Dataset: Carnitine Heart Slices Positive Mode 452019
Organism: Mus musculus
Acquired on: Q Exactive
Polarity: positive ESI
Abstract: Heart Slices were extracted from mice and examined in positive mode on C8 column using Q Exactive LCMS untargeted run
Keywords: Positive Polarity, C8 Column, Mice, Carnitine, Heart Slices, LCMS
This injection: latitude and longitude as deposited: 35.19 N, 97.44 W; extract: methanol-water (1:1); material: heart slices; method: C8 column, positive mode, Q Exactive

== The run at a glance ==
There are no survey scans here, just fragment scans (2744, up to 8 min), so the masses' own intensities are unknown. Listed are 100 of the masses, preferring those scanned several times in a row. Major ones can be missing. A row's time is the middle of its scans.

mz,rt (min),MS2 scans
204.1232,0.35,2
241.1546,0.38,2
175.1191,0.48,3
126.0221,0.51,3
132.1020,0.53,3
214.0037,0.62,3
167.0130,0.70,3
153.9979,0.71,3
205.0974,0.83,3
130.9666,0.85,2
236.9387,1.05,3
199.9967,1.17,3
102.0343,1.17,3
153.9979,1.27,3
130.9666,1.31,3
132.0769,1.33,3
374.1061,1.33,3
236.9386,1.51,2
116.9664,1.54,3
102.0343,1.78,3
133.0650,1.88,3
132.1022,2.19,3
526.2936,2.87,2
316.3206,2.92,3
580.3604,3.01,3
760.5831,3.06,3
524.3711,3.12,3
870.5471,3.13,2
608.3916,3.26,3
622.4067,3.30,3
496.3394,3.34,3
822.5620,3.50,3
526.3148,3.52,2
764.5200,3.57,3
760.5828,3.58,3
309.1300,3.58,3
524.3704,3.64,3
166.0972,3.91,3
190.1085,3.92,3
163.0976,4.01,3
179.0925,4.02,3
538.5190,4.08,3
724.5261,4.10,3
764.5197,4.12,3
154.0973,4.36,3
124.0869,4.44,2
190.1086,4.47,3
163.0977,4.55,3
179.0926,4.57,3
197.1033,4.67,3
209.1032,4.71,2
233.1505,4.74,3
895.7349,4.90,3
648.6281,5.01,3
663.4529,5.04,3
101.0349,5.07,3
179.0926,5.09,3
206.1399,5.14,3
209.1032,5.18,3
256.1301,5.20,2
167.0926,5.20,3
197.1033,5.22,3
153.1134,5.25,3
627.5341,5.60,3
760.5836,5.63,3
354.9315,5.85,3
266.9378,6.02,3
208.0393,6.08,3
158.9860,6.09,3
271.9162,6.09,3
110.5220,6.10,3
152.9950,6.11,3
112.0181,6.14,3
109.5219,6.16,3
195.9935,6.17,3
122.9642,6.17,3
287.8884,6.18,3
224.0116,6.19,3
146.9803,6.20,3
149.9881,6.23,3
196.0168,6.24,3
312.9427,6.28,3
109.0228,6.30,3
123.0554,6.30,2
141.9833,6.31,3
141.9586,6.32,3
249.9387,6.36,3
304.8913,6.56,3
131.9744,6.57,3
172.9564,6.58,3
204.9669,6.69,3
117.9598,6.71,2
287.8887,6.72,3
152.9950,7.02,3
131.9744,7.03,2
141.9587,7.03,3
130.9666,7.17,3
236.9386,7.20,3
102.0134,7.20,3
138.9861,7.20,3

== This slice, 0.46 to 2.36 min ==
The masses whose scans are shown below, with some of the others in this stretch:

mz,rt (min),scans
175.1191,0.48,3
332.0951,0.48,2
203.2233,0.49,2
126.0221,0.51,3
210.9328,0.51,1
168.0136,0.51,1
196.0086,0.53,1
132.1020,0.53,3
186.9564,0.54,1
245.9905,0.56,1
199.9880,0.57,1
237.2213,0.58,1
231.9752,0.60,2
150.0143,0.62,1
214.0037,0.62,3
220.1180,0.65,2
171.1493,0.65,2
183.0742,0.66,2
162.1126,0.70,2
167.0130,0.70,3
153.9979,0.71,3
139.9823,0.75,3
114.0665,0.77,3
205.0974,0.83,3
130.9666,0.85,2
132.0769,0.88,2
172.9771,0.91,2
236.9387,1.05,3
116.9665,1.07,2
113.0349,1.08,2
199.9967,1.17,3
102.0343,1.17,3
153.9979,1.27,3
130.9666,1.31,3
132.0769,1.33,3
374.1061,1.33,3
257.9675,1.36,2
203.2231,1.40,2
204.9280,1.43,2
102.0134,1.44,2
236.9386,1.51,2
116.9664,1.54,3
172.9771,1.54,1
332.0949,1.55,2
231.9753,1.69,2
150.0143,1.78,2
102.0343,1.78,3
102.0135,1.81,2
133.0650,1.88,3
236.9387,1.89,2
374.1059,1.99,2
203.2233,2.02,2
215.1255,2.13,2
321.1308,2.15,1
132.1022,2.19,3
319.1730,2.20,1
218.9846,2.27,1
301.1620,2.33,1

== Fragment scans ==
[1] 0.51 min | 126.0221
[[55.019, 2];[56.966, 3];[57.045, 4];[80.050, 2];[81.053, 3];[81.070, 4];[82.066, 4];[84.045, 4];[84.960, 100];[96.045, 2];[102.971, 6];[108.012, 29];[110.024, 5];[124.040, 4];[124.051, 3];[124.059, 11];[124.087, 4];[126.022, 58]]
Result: The ion is C2H8NO3S+. Much of the strong signal is not assigned to this ion.

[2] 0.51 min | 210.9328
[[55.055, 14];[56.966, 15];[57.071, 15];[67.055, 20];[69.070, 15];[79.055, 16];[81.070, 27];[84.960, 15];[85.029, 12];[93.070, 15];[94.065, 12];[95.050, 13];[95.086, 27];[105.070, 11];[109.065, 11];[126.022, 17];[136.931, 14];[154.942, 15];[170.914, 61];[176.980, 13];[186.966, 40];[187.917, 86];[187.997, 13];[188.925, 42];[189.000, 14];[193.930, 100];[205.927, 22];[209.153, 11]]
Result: Unknown.

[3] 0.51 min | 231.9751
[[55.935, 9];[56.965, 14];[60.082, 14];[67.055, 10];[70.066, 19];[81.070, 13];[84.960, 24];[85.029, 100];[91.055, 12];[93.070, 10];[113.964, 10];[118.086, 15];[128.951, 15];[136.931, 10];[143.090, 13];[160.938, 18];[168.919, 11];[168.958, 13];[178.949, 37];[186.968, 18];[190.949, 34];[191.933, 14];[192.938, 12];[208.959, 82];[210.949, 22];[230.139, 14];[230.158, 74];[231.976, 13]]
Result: Likely inorganic or metal-containing ion. A better scan would help confirm this. Confidence 0.78.

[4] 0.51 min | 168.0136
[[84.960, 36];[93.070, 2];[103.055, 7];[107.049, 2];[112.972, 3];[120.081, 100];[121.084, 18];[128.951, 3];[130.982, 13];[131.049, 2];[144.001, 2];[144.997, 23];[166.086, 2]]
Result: Likely inorganic or metal-containing ion. A better scan would help confirm this. Confidence 0.78.

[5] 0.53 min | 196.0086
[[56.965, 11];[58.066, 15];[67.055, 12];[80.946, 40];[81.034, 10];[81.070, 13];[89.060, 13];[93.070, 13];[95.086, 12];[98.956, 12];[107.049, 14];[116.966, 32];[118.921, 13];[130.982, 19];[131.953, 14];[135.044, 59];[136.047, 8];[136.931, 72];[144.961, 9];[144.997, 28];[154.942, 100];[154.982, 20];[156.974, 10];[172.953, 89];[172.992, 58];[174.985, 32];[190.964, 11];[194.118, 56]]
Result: Fragments with one fitting formula: 81.034 C5H5O+.

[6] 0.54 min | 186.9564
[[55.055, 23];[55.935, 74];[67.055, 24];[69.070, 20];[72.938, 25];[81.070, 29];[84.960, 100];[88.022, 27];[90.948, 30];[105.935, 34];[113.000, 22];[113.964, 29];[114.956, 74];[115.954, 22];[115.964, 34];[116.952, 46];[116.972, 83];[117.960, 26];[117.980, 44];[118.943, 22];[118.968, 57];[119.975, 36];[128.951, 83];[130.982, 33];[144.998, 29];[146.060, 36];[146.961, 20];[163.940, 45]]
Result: Likely inorganic or metal-containing ion. Confidence 0.80.

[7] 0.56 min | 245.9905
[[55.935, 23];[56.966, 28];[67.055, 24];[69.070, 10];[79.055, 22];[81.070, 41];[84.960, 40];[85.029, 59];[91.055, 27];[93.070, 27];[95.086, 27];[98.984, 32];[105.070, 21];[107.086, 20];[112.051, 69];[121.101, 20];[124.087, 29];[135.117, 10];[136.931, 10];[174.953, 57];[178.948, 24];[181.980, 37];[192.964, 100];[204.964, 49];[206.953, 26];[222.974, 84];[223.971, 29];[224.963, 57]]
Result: Likely inorganic or metal-containing ion. A better scan would help confirm this. Confidence 0.78.

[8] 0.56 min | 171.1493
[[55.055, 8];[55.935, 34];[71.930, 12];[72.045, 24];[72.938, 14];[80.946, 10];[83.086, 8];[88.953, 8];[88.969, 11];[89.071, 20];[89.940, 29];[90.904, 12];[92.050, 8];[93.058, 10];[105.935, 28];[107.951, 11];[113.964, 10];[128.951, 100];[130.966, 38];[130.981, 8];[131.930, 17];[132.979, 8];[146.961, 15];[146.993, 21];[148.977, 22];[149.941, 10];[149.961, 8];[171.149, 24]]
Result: Ion formula probably C9H19N2O+. Much of the strong signal is not assigned to this ion.

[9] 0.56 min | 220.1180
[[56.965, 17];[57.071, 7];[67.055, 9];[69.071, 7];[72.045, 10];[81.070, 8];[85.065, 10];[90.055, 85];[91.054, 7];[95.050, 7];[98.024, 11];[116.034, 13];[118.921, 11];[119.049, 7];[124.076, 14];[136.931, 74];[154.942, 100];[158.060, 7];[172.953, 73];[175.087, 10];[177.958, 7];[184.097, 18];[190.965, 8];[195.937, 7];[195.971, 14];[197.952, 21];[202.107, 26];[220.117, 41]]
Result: Likely pantothenic acid, CC(C)(CO)C(O)C(=O)NCCC(=O)O (C9H17NO5, [M+H]+). Much of the strong signal is not assigned to this ion.

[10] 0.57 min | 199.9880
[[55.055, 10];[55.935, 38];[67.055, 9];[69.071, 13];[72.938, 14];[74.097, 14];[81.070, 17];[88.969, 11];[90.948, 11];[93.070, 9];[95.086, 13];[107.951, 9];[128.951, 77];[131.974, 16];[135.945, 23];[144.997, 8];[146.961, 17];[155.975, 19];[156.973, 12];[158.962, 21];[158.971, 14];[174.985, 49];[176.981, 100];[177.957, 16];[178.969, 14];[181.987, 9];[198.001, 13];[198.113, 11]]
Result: Likely inorganic or metal-containing ion. Confidence 0.80.

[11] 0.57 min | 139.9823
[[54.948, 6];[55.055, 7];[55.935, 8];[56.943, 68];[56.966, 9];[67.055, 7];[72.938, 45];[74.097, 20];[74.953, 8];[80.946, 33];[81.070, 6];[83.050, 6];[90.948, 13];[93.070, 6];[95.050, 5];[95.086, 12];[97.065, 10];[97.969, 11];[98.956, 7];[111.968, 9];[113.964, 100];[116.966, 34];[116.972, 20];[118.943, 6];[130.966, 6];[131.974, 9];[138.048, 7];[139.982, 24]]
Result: Likely inorganic or metal-containing ion. Confidence 0.80.

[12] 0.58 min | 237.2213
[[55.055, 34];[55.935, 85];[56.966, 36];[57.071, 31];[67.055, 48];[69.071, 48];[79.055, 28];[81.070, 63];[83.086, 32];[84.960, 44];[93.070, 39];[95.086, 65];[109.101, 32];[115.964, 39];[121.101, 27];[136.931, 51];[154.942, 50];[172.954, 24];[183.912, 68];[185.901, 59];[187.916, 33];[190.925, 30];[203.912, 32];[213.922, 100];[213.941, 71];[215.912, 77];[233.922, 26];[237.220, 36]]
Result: Ion C16H29O+, likely [M+H]+ of C16H28O; structure open. Much of the strong signal is not assigned to this ion.

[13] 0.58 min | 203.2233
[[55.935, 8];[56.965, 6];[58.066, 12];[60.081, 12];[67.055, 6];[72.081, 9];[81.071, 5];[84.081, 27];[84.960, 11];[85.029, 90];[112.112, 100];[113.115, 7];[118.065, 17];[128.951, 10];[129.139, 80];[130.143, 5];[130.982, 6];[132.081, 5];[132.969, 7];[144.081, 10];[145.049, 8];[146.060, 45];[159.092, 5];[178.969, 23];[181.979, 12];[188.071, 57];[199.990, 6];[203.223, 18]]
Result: The ion is C10H27N4+. Much of the strong signal is not assigned to this ion.

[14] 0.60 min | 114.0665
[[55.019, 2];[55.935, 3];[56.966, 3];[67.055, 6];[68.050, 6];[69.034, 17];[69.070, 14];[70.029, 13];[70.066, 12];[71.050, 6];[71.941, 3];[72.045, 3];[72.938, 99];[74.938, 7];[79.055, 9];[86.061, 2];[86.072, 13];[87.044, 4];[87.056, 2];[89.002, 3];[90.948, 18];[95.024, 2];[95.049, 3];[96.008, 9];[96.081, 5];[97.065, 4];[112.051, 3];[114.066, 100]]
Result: Ion formula probably C4H8N3O+.

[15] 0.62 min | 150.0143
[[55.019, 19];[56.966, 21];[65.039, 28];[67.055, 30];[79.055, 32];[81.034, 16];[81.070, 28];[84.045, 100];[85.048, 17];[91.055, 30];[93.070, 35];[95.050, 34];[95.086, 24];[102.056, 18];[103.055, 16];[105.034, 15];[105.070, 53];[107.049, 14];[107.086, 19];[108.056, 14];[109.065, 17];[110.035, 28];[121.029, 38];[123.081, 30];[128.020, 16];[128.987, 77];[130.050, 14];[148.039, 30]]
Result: No confident match or formula.

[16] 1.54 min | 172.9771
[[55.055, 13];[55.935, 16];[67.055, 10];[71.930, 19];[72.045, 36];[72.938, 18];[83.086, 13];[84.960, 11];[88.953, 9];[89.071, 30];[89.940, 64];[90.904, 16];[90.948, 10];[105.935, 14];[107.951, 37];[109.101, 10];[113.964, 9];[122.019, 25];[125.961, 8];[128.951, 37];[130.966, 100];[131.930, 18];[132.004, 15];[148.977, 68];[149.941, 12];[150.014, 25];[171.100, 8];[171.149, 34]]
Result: Likely inorganic or metal-containing ion. Confidence 0.80.

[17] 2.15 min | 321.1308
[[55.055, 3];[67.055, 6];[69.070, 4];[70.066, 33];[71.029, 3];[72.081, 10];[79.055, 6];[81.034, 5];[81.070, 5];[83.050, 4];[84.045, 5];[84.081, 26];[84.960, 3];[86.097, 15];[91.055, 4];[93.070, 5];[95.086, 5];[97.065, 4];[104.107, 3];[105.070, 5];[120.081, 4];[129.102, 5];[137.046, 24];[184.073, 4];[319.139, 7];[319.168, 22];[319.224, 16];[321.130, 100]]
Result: Fragments with one fitting formula: 120.081 C8H10N+, 105.070 C8H9+, 104.107 C5H14NO+, 97.065 C6H9O+, 95.086 C7H11+, 93.070 C7H9+, 91.055 C7H7+, 86.097 C5H12N+, 84.081 C5H10N+, 84.045 C4H6NO+, 83.050 C5H7O+, 81.070 C6H9+, 81.034 C5H5O+, 79.055 C6H7+, 72.081 C4H10N+, 70.066 C4H8N+, 69.070 C5H9+, 67.055 C5H7+, 55.055 C4H7+.

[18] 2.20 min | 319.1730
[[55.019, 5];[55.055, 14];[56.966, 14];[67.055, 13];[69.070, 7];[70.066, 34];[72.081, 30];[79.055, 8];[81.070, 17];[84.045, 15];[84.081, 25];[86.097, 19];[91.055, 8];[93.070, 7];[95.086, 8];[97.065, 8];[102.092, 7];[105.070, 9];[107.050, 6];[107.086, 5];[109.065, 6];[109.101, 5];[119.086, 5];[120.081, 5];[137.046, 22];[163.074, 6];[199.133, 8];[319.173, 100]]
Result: Fragments with one fitting formula: 120.081 C8H10N+, 119.086 C9H11+, 109.101 C8H13+, 107.086 C8H11+, 107.050 C7H7O+, 105.070 C8H9+, 102.092 C5H12NO+, 97.065 C6H9O+, 95.086 C7H11+, 93.070 C7H9+, 91.055 C7H7+, 86.097 C5H12N+, 84.081 C5H10N+, 84.045 C4H6NO+, 81.070 C6H9+, 79.055 C6H7+, 72.081 C4H10N+, 70.066 C4H8N+, 69.070 C5H9+, 67.055 C5H7+, 55.055 C4H7+, 55.019 C3H3O+.

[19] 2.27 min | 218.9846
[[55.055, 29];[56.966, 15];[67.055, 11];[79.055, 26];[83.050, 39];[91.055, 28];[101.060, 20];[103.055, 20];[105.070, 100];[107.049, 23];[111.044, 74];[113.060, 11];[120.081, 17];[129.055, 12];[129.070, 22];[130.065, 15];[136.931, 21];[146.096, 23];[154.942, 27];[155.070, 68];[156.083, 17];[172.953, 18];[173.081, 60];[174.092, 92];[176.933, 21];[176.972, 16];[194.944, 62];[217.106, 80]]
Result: Likely inorganic or metal-containing ion. A better scan would help confirm this. Confidence 0.78.

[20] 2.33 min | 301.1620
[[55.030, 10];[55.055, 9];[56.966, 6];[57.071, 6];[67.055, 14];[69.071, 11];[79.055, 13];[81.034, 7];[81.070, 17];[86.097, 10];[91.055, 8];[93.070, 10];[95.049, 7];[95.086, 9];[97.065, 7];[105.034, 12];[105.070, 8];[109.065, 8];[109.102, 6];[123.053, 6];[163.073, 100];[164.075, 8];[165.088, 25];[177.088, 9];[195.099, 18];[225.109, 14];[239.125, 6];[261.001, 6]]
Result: Ion C11H21N6O4+, likely [M+H]+ of C11H20N6O4; structure open. A better scan would help confirm this. Confidence 0.87.
Assigned peaks: 55.030: C2H3N2+; 55.055: C4H7+; 57.071: C4H9+; 67.055: C5H7+; 69.071: C5H9+; 79.055: C6H7+; 81.034: C5H5O+; 81.070: C6H9+; 86.097: C5H12N+; 91.055: C7H7+; 93.070: C7H9+; 95.049: C6H7O+; 95.086: C7H11+; 97.065: C6H9O+; 105.034: C7H5O+ loss of C4H16N6O3; 109.065: C7H9O+ loss of C4H12N6O3; 177.088: C6H13N2O4+ loss of C5H8N4; 195.099: C7H11N6O+ loss of C4H10O3; 225.109: C8H13N6O2+ loss of C3H8O2; 239.125: C9H15N6O2+ loss of C2H6O2
Possible structures (probability): COCNc1nc(N(CO)COC)nc(N(CO)COC)n1 as [M+H-H2O]+: 15%; COCNc1nc(NC(C)=O)nc(N(COC)COC)n1 as [M+H]+: 6%; COCN(CO)c1nc(NCO)nc(N(COC)COC)n1 as [M+H-H2O]+: 5%; COCNc1nc(N(C)COC)nc(N(C=O)COC)n1 as [M+H]+: 3%; something else: 71%

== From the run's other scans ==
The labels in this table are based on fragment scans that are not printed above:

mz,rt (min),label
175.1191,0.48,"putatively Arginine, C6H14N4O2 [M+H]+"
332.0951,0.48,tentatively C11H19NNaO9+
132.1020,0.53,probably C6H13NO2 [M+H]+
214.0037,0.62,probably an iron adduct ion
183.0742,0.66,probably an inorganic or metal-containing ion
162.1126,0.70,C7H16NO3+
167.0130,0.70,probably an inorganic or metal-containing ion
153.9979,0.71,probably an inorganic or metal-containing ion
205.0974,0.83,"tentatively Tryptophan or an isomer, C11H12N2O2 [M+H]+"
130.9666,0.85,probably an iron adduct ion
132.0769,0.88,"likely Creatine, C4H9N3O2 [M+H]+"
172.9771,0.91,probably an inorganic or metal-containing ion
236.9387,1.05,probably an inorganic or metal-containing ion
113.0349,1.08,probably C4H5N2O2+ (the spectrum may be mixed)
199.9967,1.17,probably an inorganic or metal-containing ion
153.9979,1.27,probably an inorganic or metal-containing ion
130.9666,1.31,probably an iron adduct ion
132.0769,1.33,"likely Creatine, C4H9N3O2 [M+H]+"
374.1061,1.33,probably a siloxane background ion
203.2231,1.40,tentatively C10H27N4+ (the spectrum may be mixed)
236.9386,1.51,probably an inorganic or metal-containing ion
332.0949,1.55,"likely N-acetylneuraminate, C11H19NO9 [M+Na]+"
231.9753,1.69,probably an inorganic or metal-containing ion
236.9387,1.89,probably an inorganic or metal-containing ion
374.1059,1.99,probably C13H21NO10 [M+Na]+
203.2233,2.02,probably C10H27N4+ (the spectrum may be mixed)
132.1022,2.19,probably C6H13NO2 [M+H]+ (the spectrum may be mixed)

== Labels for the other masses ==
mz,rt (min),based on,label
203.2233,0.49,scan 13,probably C10H27N4+ (the spectrum may be mixed)
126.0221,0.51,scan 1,probably C2H8NO3S+ (the spectrum may be mixed)
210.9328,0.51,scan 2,unassigned
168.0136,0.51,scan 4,probably an inorganic or metal-containing ion
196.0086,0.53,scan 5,unassigned
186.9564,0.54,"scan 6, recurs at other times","probably an inorganic or metal-containing ion (perhaps background, or a peak's tail)"
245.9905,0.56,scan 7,probably an inorganic or metal-containing ion
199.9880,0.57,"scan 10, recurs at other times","probably an inorganic or metal-containing ion (perhaps background, or a peak's tail)"
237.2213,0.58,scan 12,probably C16H28O [M+H]+ (the spectrum may be mixed)
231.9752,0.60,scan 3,probably an inorganic or metal-containing ion
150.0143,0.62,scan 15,unassigned
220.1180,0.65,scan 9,"likely pantothenic acid, C9H17NO5 [M+H]+ (the spectrum may be mixed)"
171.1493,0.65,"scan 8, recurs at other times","tentatively C9H19N2O+ (the spectrum may be mixed) (perhaps background, or a peak's tail)"
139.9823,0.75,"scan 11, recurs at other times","probably an inorganic or metal-containing ion (perhaps background, or a peak's tail)"
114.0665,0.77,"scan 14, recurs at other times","tentatively C4H8N3O+ (perhaps background, or a peak's tail)"
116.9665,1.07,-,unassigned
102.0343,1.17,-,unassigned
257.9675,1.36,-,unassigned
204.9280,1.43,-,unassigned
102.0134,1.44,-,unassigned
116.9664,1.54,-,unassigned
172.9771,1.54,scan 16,probably an inorganic or metal-containing ion
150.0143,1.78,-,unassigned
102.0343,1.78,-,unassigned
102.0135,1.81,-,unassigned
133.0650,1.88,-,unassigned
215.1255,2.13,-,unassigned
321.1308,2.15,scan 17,unassigned
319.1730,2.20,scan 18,unassigned
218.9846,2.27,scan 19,probably an inorganic or metal-containing ion
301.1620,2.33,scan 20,probably C11H20N6O4 [M+H]+